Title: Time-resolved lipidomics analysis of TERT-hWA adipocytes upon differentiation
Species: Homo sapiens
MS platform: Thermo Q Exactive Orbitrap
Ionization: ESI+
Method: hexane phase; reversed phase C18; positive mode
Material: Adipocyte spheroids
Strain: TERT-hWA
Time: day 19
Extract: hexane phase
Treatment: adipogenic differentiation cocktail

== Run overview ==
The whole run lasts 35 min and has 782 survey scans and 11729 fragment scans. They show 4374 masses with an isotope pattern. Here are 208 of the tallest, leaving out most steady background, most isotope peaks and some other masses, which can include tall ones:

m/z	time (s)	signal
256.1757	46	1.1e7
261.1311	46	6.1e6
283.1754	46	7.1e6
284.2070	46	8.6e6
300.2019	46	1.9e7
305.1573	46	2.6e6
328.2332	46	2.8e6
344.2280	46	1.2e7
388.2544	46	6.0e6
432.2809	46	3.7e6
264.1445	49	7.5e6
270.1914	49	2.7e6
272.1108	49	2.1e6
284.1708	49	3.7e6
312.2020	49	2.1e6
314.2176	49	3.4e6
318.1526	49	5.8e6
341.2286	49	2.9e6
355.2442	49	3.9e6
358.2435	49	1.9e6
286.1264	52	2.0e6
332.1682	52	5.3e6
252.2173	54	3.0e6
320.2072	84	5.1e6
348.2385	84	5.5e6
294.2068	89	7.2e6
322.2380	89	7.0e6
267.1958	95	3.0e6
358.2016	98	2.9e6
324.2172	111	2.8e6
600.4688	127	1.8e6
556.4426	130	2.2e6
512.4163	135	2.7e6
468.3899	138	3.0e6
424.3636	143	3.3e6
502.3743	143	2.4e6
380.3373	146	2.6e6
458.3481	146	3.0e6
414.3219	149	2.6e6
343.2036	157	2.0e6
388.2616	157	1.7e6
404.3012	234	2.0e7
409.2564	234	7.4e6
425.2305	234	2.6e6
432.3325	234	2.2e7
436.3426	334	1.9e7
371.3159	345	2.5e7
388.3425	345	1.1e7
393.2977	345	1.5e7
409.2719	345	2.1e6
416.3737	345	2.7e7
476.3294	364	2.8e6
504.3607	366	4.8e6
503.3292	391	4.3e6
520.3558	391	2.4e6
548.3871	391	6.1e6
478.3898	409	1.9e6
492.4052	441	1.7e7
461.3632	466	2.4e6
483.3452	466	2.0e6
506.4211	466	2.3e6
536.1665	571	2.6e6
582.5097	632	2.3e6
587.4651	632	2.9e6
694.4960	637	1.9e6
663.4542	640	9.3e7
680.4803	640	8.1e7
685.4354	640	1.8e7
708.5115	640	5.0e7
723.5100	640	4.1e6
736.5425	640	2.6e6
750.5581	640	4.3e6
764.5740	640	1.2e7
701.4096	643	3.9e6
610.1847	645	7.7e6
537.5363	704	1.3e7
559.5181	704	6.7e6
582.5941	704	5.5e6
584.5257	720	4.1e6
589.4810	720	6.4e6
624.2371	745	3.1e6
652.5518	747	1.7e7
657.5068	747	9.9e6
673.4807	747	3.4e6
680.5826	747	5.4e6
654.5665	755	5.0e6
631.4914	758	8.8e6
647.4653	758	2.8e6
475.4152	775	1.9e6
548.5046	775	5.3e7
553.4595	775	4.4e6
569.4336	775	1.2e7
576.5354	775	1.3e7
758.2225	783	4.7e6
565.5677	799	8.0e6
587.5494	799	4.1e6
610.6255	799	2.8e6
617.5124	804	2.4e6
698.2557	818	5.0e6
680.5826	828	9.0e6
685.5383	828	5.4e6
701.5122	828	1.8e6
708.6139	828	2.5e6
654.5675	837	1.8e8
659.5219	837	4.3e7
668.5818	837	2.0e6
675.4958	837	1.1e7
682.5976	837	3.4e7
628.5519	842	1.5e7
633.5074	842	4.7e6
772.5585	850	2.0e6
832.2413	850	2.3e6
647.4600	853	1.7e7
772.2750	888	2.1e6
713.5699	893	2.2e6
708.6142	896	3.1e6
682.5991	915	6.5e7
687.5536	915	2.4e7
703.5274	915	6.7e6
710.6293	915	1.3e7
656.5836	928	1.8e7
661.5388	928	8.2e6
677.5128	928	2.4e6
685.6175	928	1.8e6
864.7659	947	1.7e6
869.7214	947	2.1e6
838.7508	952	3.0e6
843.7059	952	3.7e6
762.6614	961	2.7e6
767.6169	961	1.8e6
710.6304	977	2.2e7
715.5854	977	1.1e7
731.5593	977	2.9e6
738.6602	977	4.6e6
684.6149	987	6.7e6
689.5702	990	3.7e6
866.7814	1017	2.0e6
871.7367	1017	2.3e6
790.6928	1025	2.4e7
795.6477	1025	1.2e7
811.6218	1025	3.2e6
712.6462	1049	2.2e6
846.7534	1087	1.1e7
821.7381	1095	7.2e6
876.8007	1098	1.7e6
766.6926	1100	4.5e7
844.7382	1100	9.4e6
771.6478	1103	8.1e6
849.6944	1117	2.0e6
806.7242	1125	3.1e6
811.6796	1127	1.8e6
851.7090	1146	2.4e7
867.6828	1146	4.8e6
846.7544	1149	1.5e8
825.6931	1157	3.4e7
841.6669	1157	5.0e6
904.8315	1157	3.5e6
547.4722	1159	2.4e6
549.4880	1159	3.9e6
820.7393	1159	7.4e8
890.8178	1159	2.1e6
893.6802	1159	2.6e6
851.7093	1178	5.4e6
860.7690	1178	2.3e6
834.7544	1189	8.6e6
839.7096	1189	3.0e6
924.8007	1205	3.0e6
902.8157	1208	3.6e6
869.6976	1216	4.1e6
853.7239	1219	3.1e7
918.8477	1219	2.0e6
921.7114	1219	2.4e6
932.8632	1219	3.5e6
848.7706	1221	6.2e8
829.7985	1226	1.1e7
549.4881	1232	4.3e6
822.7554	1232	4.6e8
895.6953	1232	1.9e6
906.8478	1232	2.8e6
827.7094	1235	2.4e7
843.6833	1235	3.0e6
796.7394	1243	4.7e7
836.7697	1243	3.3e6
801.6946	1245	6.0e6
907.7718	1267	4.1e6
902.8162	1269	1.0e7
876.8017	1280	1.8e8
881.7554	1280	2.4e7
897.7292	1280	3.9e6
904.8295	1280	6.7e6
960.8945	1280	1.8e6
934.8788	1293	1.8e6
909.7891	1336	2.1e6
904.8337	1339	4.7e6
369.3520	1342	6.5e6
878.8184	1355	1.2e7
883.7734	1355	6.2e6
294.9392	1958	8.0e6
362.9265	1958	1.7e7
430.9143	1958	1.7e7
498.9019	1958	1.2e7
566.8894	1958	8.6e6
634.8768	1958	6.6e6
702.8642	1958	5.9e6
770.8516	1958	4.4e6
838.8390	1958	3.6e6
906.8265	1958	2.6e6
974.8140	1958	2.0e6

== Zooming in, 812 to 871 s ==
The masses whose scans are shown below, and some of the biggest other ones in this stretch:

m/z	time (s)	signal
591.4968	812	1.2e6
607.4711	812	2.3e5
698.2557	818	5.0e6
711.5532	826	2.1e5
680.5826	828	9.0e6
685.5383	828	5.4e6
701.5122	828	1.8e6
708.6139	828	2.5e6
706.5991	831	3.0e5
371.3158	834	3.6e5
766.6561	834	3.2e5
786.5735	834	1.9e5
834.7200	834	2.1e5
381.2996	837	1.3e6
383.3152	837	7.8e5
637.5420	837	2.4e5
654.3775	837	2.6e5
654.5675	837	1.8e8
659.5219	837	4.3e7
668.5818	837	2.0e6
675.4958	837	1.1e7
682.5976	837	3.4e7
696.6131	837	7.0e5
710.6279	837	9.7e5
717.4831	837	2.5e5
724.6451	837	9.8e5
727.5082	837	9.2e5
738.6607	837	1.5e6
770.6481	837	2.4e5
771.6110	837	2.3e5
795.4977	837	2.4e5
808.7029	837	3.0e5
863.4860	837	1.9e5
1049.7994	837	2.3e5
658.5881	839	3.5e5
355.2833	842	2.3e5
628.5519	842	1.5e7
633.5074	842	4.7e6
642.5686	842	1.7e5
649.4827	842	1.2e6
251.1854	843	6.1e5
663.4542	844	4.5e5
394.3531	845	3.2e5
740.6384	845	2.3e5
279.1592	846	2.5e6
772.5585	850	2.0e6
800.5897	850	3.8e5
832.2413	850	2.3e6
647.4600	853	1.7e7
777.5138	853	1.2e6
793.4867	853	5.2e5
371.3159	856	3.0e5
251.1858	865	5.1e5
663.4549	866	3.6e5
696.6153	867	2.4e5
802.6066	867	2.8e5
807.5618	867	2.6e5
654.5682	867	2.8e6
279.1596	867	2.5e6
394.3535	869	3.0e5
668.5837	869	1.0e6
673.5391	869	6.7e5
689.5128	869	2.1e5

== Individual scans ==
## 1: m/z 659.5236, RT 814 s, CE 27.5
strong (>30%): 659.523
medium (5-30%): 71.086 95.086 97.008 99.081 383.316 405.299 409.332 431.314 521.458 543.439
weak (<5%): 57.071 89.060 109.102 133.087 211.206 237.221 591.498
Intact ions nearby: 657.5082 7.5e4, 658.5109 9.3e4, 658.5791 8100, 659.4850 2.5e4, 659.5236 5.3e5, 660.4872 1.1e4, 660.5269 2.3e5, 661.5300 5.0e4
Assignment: Ion formula probably C39H72NaO6+.
Peaks: 57.071 C4H9+ | 71.086 C5H11+ | 95.086 C7H11+ | 99.081 C6H11O+ | 109.102 C8H13+ | 211.206 C14H27O+ | 383.316 C23H43O4+ | 405.299 C23H42NaO4+ | 409.332 C25H45O4+ | 431.314 C25H44NaO4+ | 543.439 C33H60NaO4+ | 591.498 C35H68NaO5+ | 659.523 precursor

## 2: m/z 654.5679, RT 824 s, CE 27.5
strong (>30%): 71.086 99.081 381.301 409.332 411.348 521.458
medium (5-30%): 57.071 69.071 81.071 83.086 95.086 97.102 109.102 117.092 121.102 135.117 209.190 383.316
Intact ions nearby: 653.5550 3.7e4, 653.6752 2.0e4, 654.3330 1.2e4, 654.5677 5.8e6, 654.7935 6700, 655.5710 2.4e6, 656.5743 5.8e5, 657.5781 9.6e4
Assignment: Comes out with scan 1, and together they fit one molecule, C39H72O6, as [M+Na]+ there and [M+NH4]+ here. [M+NH4]+ of TG 36:1, C39H72O6 (rule-based lipid annotation).
Peaks: 57.071 C4H9+ | 69.071 C5H9+ | 71.086 C5H11+ | 81.071 C6H9+ | 83.086 C6H11+ | 95.086 C7H11+ | 97.102 C7H13+ | 99.081 C6H11O+ | 109.102 C8H13+ | 117.092 C6H13O2+ | 121.102 C9H13+ | 135.117 C10H15+ | 209.190 C14H25O+ | 381.301 C23H41O4+ | 383.316 C23H43O4+ | 409.332 C25H45O4+ | 411.348 C25H47O4+ | 521.458 C33H61O4+

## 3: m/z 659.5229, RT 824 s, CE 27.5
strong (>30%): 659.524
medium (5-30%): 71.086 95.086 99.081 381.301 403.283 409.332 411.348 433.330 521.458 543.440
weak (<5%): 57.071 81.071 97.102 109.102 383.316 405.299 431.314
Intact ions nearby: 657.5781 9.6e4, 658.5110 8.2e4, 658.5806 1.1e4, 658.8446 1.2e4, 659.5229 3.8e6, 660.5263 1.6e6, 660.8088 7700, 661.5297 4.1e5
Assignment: Comes out with scan 2, and together they fit one molecule, C39H72O6, as [M+NH4]+ there and [M+Na]+ here. The ion is then C39H72NaO6+.
Peaks: 57.071 C4H9+ | 71.086 C5H11+ | 81.071 C6H9+ | 95.086 C7H11+ | 97.102 C7H13+ | 99.081 C6H11O+ | 109.102 C8H13+ | 381.301 C23H41O4+ | 403.283 C23H40NaO4+ | 405.299 C23H42NaO4+ | 411.348 C25H47O4+ | 431.314 C25H44NaO4+ | 433.330 C25H46NaO4+ | 543.440 C33H60NaO4+ | 659.524 precursor

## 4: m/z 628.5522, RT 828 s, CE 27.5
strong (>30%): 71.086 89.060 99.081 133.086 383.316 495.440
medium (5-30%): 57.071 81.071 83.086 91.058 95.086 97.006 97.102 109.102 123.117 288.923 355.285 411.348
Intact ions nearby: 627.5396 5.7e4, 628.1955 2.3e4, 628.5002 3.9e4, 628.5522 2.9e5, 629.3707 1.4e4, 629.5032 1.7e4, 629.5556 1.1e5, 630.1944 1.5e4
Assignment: Level 3: TG 34:0 | C37H70O6 | [M+NH4]+.
Peaks: 57.071 C4H9+ | 71.086 C5H11+ | 81.071 C6H9+ | 83.086 C6H11+ | 95.086 C7H11+ | 97.102 C7H13+ | 99.081 C6H11O+ | 109.102 C8H13+ | 123.117 C9H15+ | 355.285 C21H39O4+ | 383.316 C23H43O4+ | 411.348 C25H47O4+

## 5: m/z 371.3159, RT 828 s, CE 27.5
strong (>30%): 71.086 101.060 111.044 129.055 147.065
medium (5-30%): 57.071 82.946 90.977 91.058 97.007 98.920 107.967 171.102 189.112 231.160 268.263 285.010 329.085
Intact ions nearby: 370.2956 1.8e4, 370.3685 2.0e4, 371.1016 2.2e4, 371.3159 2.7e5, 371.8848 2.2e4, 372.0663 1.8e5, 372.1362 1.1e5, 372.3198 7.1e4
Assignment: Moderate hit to Di(2-ethylhexyl) adipate, CCCCC(CC)COC(=O)CCCCC(=O)OCC(CC)CCCC; C22H42O4 as [M+H]+. The formula is firmer than the structure.
Peaks: 57.071 C4H9+ | 71.086 C5H11+ | 101.060 C5H9O2+ | 111.044 C6H7O2+ | 129.055 C6H9O3+ | 147.065 C6H11O4+

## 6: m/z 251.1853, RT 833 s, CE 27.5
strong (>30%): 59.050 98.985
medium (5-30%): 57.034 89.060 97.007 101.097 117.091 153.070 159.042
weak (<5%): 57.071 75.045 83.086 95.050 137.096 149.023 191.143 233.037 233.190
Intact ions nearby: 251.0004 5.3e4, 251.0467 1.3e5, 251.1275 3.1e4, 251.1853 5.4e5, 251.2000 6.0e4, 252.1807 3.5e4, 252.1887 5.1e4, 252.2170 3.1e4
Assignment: C12H27O5+; most likely C12H26O5 as [M+H]+. No structure assigned.
Peaks: 57.034 C3H5O+ | 59.050 C3H7O+ | 75.045 C3H7O2+ | 83.086 C6H11+ | 89.060 C4H9O2+ | 101.097 C6H13O+ | 117.091 C6H13O2+
Ranked candidates for C12H26O5 [M+H]+: Tetrapropylene glycol, CC(O)COC(C)COC(C)COC(C)CO 0.31 | 1-[2-[2-(2-hydroxypropoxy)propoxy]propoxy]propan-2-ol, CC(O)COCC(C)OCC(C)OCC(C)O 0.06 | 3-[3-[3-(3-hydroxypropoxy)propoxy]propoxy]propan-1-ol, OCCCOCCCOCCCOCCCO 0.05 | CC(O)COC(C)COCC(C)OCC(C)O 0.03 | not listed 0.55

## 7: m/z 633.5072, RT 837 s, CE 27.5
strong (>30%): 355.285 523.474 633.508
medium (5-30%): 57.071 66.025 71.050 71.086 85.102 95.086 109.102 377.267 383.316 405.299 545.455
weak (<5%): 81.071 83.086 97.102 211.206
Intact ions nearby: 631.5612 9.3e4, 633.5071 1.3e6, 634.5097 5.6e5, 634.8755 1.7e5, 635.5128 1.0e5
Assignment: Appears at about the same time as scan 4, and together they fit one molecule, C37H70O6, as [M+NH4]+ there and [M+Na]+ here. So this ion is probably C37H70NaO6+.
Peaks: 57.071 C4H9+ | 71.050 C4H7O+ | 71.086 C5H11+ | 81.071 C6H9+ | 83.086 C6H11+ | 85.102 C6H13+ | 95.086 C7H11+ | 97.102 C7H13+ | 109.102 C8H13+ | 211.206 C14H27O+ | 355.285 C21H39O4+ | 377.267 C21H38NaO4+ | 383.316 C23H43O4+ | 405.299 C23H42NaO4+ | 545.455 C33H62NaO4+ | 633.508 precursor

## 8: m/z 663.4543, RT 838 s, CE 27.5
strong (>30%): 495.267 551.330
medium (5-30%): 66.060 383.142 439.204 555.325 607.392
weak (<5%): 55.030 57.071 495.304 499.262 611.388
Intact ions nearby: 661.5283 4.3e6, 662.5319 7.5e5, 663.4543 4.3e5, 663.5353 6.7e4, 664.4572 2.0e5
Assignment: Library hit: Tris(2,4-di-tert-butylphenyl)phosphate; C42H63O4P; [M+H]+; C(C)(C)(C)c1cc(C(C)(C)C)ccc1OP(=O)(Oc1ccc(C(C)(C)C)cc1C(C)(C)C)Oc1ccc(C(C)(C)C)cc1C(C)(C)C.
Peaks: 383.142 C22H24O4P+ | 439.204 C26H32O4P+ | 495.267 C30H40O4P+ | 551.330 C34H48O4P+ | 607.392 C38H56O4P+

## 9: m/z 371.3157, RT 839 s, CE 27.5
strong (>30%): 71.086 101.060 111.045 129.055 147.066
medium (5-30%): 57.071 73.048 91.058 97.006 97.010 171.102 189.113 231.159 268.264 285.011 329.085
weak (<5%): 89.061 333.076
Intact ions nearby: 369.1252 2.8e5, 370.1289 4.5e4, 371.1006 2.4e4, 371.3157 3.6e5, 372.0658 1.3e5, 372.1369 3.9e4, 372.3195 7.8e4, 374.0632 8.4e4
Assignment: Level 3: C22H42O4 | [M+H]+ | Di(2-ethylhexyl) adipate or isomer | C(CCC)C(CC)COC(=O)CCCCC(=O)OCC(CC)CCCC.
Peaks: 57.071 C4H9+ | 71.086 C5H11+ | 101.060 C5H9O2+ | 111.045 C6H7O2+ | 129.055 C6H9O3+ | 147.066 C6H11O4+

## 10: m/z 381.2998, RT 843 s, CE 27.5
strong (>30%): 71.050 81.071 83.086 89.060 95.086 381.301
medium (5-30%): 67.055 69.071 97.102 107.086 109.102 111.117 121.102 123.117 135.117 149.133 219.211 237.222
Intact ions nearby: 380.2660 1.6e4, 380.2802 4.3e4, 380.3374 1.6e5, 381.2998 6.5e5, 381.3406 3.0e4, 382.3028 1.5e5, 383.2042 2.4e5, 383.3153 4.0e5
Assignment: This mass peaks at the same time as that of scan 2, which has this ion among its fragments, so it may be a piece broken off in the ion source. Going by this scan only: Ion formula C23H41O4+; adduct and structure open. May be an in-source fragment.
Peaks: 67.055 C5H7+ | 69.071 C5H9+ | 71.050 C4H7O+ | 81.071 C6H9+ | 83.086 C6H11+ | 95.086 C7H11+ | 97.102 C7H13+ | 107.086 C8H11+ | 109.102 C8H13+ | 111.117 C8H15+ | 121.102 C9H13+ | 123.117 C9H15+ | 135.117 C10H15+ | 149.133 C11H17+ | 219.211 C16H27+ | 237.222 C16H29O+ | 381.301 precursor

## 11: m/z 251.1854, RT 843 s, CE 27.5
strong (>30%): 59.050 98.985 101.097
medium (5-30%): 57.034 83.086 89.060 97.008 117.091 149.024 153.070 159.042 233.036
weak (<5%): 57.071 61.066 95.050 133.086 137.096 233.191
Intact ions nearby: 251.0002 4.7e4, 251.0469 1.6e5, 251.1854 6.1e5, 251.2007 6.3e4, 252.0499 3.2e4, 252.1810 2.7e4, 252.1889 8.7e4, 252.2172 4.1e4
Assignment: C12H27O5+; most likely C12H26O5 as [M+H]+. No structure assigned.
Peaks: 57.034 C3H5O+ | 59.050 C3H7O+ | 83.086 C6H11+ | 89.060 C4H9O2+ | 101.097 C6H13O+ | 117.091 C6H13O2+
Ranked candidates for C12H26O5 [M+H]+: Tetrapropylene glycol, CC(O)COC(C)COC(C)COC(C)CO 0.31 | 1-[2-[2-(2-hydroxypropoxy)propoxy]propoxy]propan-2-ol, CC(O)COCC(C)OCC(C)OCC(C)O 0.06 | 3-[3-[3-(3-hydroxypropoxy)propoxy]propoxy]propan-1-ol, OCCCOCCCOCCCOCCCO 0.05 | CC(O)COC(C)COCC(C)OCC(C)O 0.03 | not listed 0.55

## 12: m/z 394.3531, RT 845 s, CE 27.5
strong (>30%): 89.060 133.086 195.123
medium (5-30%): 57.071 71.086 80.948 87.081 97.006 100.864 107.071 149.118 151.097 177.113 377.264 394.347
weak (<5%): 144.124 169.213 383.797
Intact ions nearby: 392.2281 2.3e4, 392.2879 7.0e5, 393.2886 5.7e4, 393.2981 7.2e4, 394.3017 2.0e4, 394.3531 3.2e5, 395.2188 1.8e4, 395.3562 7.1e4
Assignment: C21H48NO5+; most likely C21H44O5 as [M+NH4]+. No structure assigned. Likely class: Organooxygen compounds.
Peaks: 57.071 C4H9+ | 71.086 C5H11+ | 87.081 C5H11O+ | 107.071 C4H11O3+ | 149.118 C7H17O3+ | 151.097 C6H15O4+ | 195.123 C8H19O5+
Ranked candidates for C21H44O5 [M+NH4]+: 2-[2-[2-(2-tridecoxyethoxy)ethoxy]ethoxy]ethanol, CCCCCCCCCCCCCOCCOCCOCCOCCO 0.13 | 2-[2-[2-(2-tridecan-7-yloxyethoxy)ethoxy]ethoxy]ethanol, CCCCCCC(CCCCCC)OCCOCCOCCOCCO 0.06 | CCCCCCCCCCCC(C)OCCOCCOCCOCCO (in silico) 0.04 | not listed 0.77

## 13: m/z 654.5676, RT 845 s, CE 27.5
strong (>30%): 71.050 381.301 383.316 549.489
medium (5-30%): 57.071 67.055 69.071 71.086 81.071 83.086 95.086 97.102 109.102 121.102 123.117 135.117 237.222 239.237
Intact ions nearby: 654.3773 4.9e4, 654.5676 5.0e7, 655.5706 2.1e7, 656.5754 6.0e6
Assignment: This mass peaks at the same time as that of scan 1, and the two masses fit one molecule, C39H72O6, as [M+Na]+ there and [M+NH4]+ here. The ion is then C39H76NO6+.
Peaks: 57.071 C4H9+ | 67.055 C5H7+ | 69.071 C5H9+ | 71.050 C4H7O+ | 71.086 C5H11+ | 81.071 C6H9+ | 83.086 C6H11+ | 95.086 C7H11+ | 97.102 C7H13+ | 109.102 C8H13+ | 121.102 C9H13+ | 123.117 C9H15+ | 135.117 C10H15+ | 237.222 C16H29O+ | 239.237 C16H31O+ | 381.301 C23H41O4+ | 383.316 C23H43O4+ | 549.489 C35H65O4+

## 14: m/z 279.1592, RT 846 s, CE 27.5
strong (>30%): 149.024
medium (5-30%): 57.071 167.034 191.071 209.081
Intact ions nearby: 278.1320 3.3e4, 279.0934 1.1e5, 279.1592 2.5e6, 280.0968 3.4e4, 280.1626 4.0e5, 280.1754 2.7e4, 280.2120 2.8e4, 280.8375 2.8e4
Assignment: C16H23O4+; most likely C16H22O4 as [M+H]+. No structure assigned.
Peaks: 57.071 C4H9+ | 149.024 C8H5O3+ | 167.034 C8H7O4+ | 191.071 C11H11O3+ | 209.081 C11H13O4+
Ranked candidates for C16H22O4 [M+H]+: 2-O-pentan-2-yl 1-O-propyl benzene-1,2-dicarboxylate, CCCOC(=O)c1ccccc1C(=O)OC(C)CCC 0.06 | Dibutyl phthalate, CCCCOC(=O)c1ccccc1C(=O)OCCCC 0.04 | Diisobutyl phthalate, CC(C)COC(=O)c1ccccc1C(=O)OCC(C)C 0.03 | not listed 0.87

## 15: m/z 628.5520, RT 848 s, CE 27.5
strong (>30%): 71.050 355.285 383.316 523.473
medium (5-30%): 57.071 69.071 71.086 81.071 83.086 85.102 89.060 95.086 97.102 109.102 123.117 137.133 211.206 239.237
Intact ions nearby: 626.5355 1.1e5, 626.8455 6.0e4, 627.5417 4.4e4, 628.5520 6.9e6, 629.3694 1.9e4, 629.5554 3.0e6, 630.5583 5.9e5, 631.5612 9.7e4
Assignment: C37H74NO6+; most likely C37H70O6 as [M+NH4]+. No structure assigned. Likely class: Glycerolipids.
Peaks: 57.071 C4H9+ | 69.071 C5H9+ | 71.050 C4H7O+ | 71.086 C5H11+ | 81.071 C6H9+ | 83.086 C6H11+ | 85.102 C6H13+ | 95.086 C7H11+ | 97.102 C7H13+ | 109.102 C8H13+ | 123.117 C9H15+ | 137.133 C10H17+ | 211.206 C14H27O+ | 239.237 C16H31O+ | 355.285 C21H39O4+ | 383.316 C23H43O4+ | 523.473 C33H63O4+

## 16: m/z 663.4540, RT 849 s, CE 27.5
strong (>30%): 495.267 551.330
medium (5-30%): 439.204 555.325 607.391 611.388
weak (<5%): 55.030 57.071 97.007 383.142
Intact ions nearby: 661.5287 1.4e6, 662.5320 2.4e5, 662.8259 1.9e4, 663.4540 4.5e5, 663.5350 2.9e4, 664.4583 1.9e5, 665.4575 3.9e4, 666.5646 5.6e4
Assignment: Neutral formula C42H63O4P ([M+H]+); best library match Tris(2,4-di-tert-butylphenyl)phosphate, SMILES CC(C)(C)c1ccc(OP(=O)(Oc2ccc(C(C)(C)C)cc2C(C)(C)C)Oc2ccc(C(C)(C)C)cc2C(C)(C)C)c(C(C)(C)C)c1.
Peaks: 383.142 C22H24O4P+ | 439.204 C26H32O4P+ | 495.267 C30H40O4P+ | 551.330 C34H48O4P+ | 607.391 C38H56O4P+

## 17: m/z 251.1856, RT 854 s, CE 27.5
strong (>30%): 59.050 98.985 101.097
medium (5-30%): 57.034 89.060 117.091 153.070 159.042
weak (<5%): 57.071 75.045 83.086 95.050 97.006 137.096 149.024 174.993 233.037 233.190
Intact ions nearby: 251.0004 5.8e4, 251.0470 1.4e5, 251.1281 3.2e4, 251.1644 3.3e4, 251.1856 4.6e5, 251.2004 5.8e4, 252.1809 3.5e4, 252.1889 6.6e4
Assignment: C12H27O5+; most likely C12H26O5 as [M+H]+. No structure assigned.
Peaks: 57.034 C3H5O+ | 59.050 C3H7O+ | 89.060 C4H9O2+ | 101.097 C6H13O+ | 117.091 C6H13O2+ | 137.096 C9H13O+
Ranked candidates for C12H26O5 [M+H]+: Tetrapropylene glycol, CC(O)COC(C)COC(C)COC(C)CO 0.31 | 1-[2-[2-(2-hydroxypropoxy)propoxy]propoxy]propan-2-ol, CC(O)COCC(C)OCC(C)OCC(C)O 0.06 | 3-[3-[3-(3-hydroxypropoxy)propoxy]propoxy]propan-1-ol, OCCCOCCCOCCCOCCCO 0.05 | CC(O)COC(C)COCC(C)OCC(C)O 0.03 | not listed 0.55

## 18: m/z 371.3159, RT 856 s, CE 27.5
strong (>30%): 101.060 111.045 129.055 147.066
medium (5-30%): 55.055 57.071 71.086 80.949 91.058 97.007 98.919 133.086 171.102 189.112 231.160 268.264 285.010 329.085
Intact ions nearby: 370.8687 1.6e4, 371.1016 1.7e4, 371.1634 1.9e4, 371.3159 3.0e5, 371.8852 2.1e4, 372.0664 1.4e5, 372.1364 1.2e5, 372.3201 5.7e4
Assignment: Tentative: Di(2-ethylhexyl) adipate (C22H42O4, [M+H]+), CCCCC(CC)COC(=O)CCCCC(=O)OCC(CC)CCCC, or a close isomer.
Peaks: 55.055 C4H7+ | 57.071 C4H9+ | 71.086 C5H11+ | 101.060 C5H9O2+ | 111.045 C6H7O2+ | 129.055 C6H9O3+ | 147.066 C6H11O4+

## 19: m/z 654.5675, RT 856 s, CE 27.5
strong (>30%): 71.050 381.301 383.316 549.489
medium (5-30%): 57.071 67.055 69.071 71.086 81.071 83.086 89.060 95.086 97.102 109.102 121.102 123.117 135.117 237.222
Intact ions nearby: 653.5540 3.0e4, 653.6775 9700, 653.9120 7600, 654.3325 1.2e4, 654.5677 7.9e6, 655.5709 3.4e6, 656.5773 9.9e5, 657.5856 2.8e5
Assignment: This mass peaks at the same time as that of scan 1, and the two masses fit one molecule, C39H72O6, as [M+Na]+ there and [M+NH4]+ here. The ion is then C39H76NO6+.
Peaks: 57.071 C4H9+ | 67.055 C5H7+ | 69.071 C5H9+ | 71.050 C4H7O+ | 71.086 C5H11+ | 81.071 C6H9+ | 83.086 C6H11+ | 95.086 C7H11+ | 97.102 C7H13+ | 109.102 C8H13+ | 121.102 C9H13+ | 123.117 C9H15+ | 135.117 C10H15+ | 237.222 C16H29O+ | 381.301 C23H41O4+ | 383.316 C23H43O4+ | 549.489 C35H65O4+

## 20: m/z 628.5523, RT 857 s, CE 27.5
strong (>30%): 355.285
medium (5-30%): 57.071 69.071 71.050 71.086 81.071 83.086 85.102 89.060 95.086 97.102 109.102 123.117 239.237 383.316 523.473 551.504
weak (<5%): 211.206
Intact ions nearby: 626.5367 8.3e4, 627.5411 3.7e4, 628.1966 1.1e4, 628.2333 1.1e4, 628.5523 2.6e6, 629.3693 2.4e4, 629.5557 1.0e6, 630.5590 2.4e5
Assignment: C37H74NO6+; most likely C37H70O6 as [M+NH4]+. No structure assigned.
Peaks: 57.071 C4H9+ | 69.071 C5H9+ | 71.050 C4H7O+ | 71.086 C5H11+ | 81.071 C6H9+ | 83.086 C6H11+ | 85.102 C6H13+ | 95.086 C7H11+ | 97.102 C7H13+ | 109.102 C8H13+ | 123.117 C9H15+ | 211.206 C14H27O+ | 239.237 C16H31O+ | 355.285 C21H39O4+ | 383.316 C23H43O4+ | 523.473 C33H63O4+ | 551.504 C35H67O4+

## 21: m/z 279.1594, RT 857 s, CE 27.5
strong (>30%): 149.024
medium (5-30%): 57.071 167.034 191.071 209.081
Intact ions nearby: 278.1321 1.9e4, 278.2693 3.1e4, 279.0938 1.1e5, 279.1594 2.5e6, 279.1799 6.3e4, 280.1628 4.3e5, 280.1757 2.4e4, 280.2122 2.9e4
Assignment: C16H23O4+; most likely C16H22O4 as [M+H]+. No structure assigned.
Peaks: 57.071 C4H9+ | 149.024 C8H5O3+ | 167.034 C8H7O4+ | 191.071 C11H11O3+ | 209.081 C11H13O4+
Ranked candidates for C16H22O4 [M+H]+: 2-O-pentan-2-yl 1-O-propyl benzene-1,2-dicarboxylate, CCCOC(=O)c1ccccc1C(=O)OC(C)CCC 0.06 | Dibutyl phthalate, CCCCOC(=O)c1ccccc1C(=O)OCCCC 0.04 | Diisobutyl phthalate, CC(C)COC(=O)c1ccccc1C(=O)OCC(C)C 0.03 | not listed 0.87

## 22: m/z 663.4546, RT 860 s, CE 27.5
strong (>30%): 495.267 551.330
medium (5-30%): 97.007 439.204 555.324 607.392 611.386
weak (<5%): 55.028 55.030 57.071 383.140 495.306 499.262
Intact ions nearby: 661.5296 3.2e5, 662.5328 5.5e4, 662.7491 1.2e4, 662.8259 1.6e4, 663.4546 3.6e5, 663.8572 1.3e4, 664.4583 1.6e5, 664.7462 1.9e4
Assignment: [M+H]+ of Tris(2,4-di-tert-butylphenyl)phosphate (C42H63O4P); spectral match. CC(C)(C)c1cc(C(C)(C)C)ccc1OP(=O)(Oc1ccc(C(C)(C)C)cc1C(C)(C)C)Oc1ccc(C(C)(C)C)cc1C(C)(C)C.
Peaks: 439.204 C26H32O4P+ | 495.267 C30H40O4P+ | 551.330 C34H48O4P+ | 607.392 C38H56O4P+

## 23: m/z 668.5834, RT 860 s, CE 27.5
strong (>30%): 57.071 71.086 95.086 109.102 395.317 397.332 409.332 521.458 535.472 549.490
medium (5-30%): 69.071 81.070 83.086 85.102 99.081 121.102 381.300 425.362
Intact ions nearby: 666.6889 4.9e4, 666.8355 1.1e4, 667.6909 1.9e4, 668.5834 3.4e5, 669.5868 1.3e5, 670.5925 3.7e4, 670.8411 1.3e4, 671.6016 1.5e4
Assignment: Ion formula C40H78NO6+; adduct and structure open.
Peaks: 57.071 C4H9+ | 69.071 C5H9+ | 71.086 C5H11+ | 81.070 C6H9+ | 83.086 C6H11+ | 85.102 C6H13+ | 95.086 C7H11+ | 99.081 C6H11O+ | 109.102 C8H13+ | 121.102 C9H13+ | 381.300 C23H41O4+ | 395.317 C24H43O4+ | 397.332 C24H45O4+ | 409.332 C25H45O4+ | 521.458 C33H61O4+ | 549.490 C35H65O4+

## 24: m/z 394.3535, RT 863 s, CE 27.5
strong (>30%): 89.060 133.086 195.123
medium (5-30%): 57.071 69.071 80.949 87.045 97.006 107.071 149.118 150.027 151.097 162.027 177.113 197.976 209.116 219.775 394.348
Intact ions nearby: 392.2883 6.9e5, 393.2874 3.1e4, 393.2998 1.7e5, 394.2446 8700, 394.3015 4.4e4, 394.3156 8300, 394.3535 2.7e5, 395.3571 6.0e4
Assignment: C21H48NO5+; most likely C21H44O5 as [M+NH4]+. No structure assigned.
Peaks: 57.071 C4H9+ | 69.071 C5H9+ | 87.045 C4H7O2+ | 107.071 C4H11O3+ | 149.118 C7H17O3+ | 151.097 C6H15O4+ | 195.123 C8H19O5+
Ranked candidates for C21H44O5 [M+NH4]+: 2-[2-[2-(2-tridecoxyethoxy)ethoxy]ethoxy]ethanol, CCCCCCCCCCCCCOCCOCCOCCOCCO 0.13 | 2-[2-[2-(2-tridecan-7-yloxyethoxy)ethoxy]ethoxy]ethanol, CCCCCCC(CCCCCC)OCCOCCOCCOCCO 0.06 | CCCCCCCCCCCC(C)OCCOCCOCCOCCO (in silico) 0.04 | not listed 0.77

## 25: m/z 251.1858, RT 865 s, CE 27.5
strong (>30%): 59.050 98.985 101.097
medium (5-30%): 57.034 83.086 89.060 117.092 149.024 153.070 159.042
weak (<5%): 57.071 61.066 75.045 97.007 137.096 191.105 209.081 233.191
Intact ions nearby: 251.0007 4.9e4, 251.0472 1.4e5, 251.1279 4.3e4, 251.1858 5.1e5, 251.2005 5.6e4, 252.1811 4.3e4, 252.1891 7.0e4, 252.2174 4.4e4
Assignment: C12H27O5+; most likely C12H26O5 as [M+H]+. No structure assigned.
Peaks: 57.034 C3H5O+ | 59.050 C3H7O+ | 75.045 C3H7O2+ | 83.086 C6H11+ | 89.060 C4H9O2+ | 101.097 C6H13O+ | 117.092 C6H13O2+ | 137.096 C9H13O+
Ranked candidates for C12H26O5 [M+H]+: Tetrapropylene glycol, CC(O)COC(C)COC(C)COC(C)CO 0.31 | 1-[2-[2-(2-hydroxypropoxy)propoxy]propoxy]propan-2-ol, CC(O)COCC(C)OCC(C)OCC(C)O 0.06 | 3-[3-[3-(3-hydroxypropoxy)propoxy]propoxy]propan-1-ol, OCCCOCCCOCCCOCCCO 0.05 | CC(O)COC(C)COCC(C)OCC(C)O 0.03 | not listed 0.55

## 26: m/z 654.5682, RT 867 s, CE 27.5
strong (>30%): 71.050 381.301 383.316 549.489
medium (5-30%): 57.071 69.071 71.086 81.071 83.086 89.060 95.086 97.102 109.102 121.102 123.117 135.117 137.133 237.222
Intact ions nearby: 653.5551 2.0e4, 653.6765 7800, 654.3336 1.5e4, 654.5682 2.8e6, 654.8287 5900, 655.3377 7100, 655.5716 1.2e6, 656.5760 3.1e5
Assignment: C39H76NO6+; most likely C39H72O6 as [M+NH4]+. No structure assigned.
Peaks: 57.071 C4H9+ | 69.071 C5H9+ | 71.050 C4H7O+ | 71.086 C5H11+ | 81.071 C6H9+ | 83.086 C6H11+ | 95.086 C7H11+ | 97.102 C7H13+ | 109.102 C8H13+ | 121.102 C9H13+ | 123.117 C9H15+ | 135.117 C10H15+ | 137.133 C10H17+ | 237.222 C16H29O+ | 381.301 C23H41O4+ | 383.316 C23H43O4+ | 549.489 C35H65O4+

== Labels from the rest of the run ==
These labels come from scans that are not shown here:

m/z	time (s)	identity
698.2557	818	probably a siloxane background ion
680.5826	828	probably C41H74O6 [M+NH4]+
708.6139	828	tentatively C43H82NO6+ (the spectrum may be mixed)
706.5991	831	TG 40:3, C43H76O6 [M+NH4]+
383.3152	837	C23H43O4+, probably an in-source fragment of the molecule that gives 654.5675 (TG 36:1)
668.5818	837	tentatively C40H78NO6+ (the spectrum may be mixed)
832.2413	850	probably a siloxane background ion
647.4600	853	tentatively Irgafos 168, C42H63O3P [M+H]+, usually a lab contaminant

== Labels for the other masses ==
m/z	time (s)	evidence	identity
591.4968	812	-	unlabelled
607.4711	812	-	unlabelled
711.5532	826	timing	probably [M+Na]+ of the molecule that gives 706.5991 (TG 40:3)
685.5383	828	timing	probably [M+Na]+ of the molecule that gives 680.5826 (C41H74O6)
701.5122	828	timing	probably [M+K]+ of the molecule that gives 680.5826 (C41H74O6)
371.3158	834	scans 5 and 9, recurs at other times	tentatively Di(2-ethylhexyl) adipate or an isomer, C22H42O4 [M+H]+, usually a lab contaminant (perhaps background, or a peak's tail)
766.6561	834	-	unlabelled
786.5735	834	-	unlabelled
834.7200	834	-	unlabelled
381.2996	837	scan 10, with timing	C23H41O4+, probably an in-source fragment of the molecule that gives 654.5675 (TG 36:1)
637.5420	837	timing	probably [M+H]+ of the molecule that gives 654.5675 (TG 36:1)
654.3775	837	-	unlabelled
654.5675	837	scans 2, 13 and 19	TG 36:1, C39H72O6 [M+NH4]+
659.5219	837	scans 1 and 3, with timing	probably [M+Na]+ of the molecule that gives 654.5675 (TG 36:1)
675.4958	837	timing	probably [M+K]+ of the molecule that gives 654.5675 (TG 36:1)
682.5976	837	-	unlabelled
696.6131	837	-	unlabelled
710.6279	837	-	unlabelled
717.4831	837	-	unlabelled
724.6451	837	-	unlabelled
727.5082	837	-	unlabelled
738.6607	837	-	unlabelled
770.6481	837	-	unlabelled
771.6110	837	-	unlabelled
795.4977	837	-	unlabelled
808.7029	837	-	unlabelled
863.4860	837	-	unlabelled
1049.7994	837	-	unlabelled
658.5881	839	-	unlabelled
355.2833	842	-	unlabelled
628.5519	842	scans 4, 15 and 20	TG 34:0, C37H70O6 [M+NH4]+
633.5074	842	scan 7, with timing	probably [M+Na]+ of the molecule that gives 628.5519 (TG 34:0)
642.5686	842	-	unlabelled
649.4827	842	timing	probably [M+K]+ of the molecule that gives 628.5519 (TG 34:0)
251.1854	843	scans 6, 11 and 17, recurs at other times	probably C12H26O5 [M+H]+ (perhaps background, or a peak's tail)
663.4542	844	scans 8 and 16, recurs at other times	putatively Tris(2,4-di-tert-butylphenyl)phosphate, C42H63O4P [M+H]+, usually a lab contaminant (perhaps background, or a peak's tail)
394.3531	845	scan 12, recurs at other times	probably C21H44O5 [M+NH4]+ (perhaps background, or a peak's tail)
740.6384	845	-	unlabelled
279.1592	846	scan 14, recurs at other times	probably C16H22O4 [M+H]+ (perhaps background, or a peak's tail)
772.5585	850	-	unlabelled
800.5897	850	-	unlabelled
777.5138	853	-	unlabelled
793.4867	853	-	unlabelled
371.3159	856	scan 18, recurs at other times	tentatively Di(2-ethylhexyl) adipate or an isomer, C22H42O4 [M+H]+, usually a lab contaminant (perhaps background, or a peak's tail)
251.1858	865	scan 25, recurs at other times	probably C12H26O5 [M+H]+ (perhaps background, or a peak's tail)
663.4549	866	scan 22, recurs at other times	putatively Tris(2,4-di-tert-butylphenyl)phosphate, C42H63O4P [M+H]+, usually a lab contaminant (perhaps background, or a peak's tail)
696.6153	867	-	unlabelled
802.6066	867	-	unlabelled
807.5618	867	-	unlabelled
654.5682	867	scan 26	probably C39H72O6 [M+NH4]+
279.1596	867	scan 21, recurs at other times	probably C16H22O4 [M+H]+ (perhaps background, or a peak's tail)
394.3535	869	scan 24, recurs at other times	probably C21H44O5 [M+NH4]+ (perhaps background, or a peak's tail)
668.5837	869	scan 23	C40H78NO6+, which with 673.5391 and 689.5128 fits [M+NH4]+ of C40H74O6
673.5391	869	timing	probably [M+Na]+ of the molecule that gives 668.5837 (C40H74O6)
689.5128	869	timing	probably [M+K]+ of the molecule that gives 668.5837 (C40H74O6)

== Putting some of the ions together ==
- At 828 s, 3 masses probably come from one molecule, C41H74O6: 680.5826 [M+NH4]+, 685.5383 [M+Na]+ and 701.5122 [M+K]+.
- At 831 s, 2 masses probably come from one molecule, TG 40:3 (C43H76O6): 706.5991 [M+NH4]+ and 711.5532 [M+Na]+.
- At 837 s, 6 masses probably come from one molecule, TG 36:1 (C39H72O6): 654.5675 [M+NH4]+, 637.5420 [M+H]+, 659.5219 [M+Na]+, 675.4958 [M+K]+, 381.2996 fragment and 383.3152 fragment.
- At 842 s, 3 masses probably come from one molecule, TG 34:0 (C37H70O6): 628.5519 [M+NH4]+, 633.5074 [M+Na]+ and 649.4827 [M+K]+.
- At 869 s, 3 masses probably come from one molecule, C40H74O6: 668.5837 [M+NH4]+, 673.5391 [M+Na]+ and 689.5128 [M+K]+.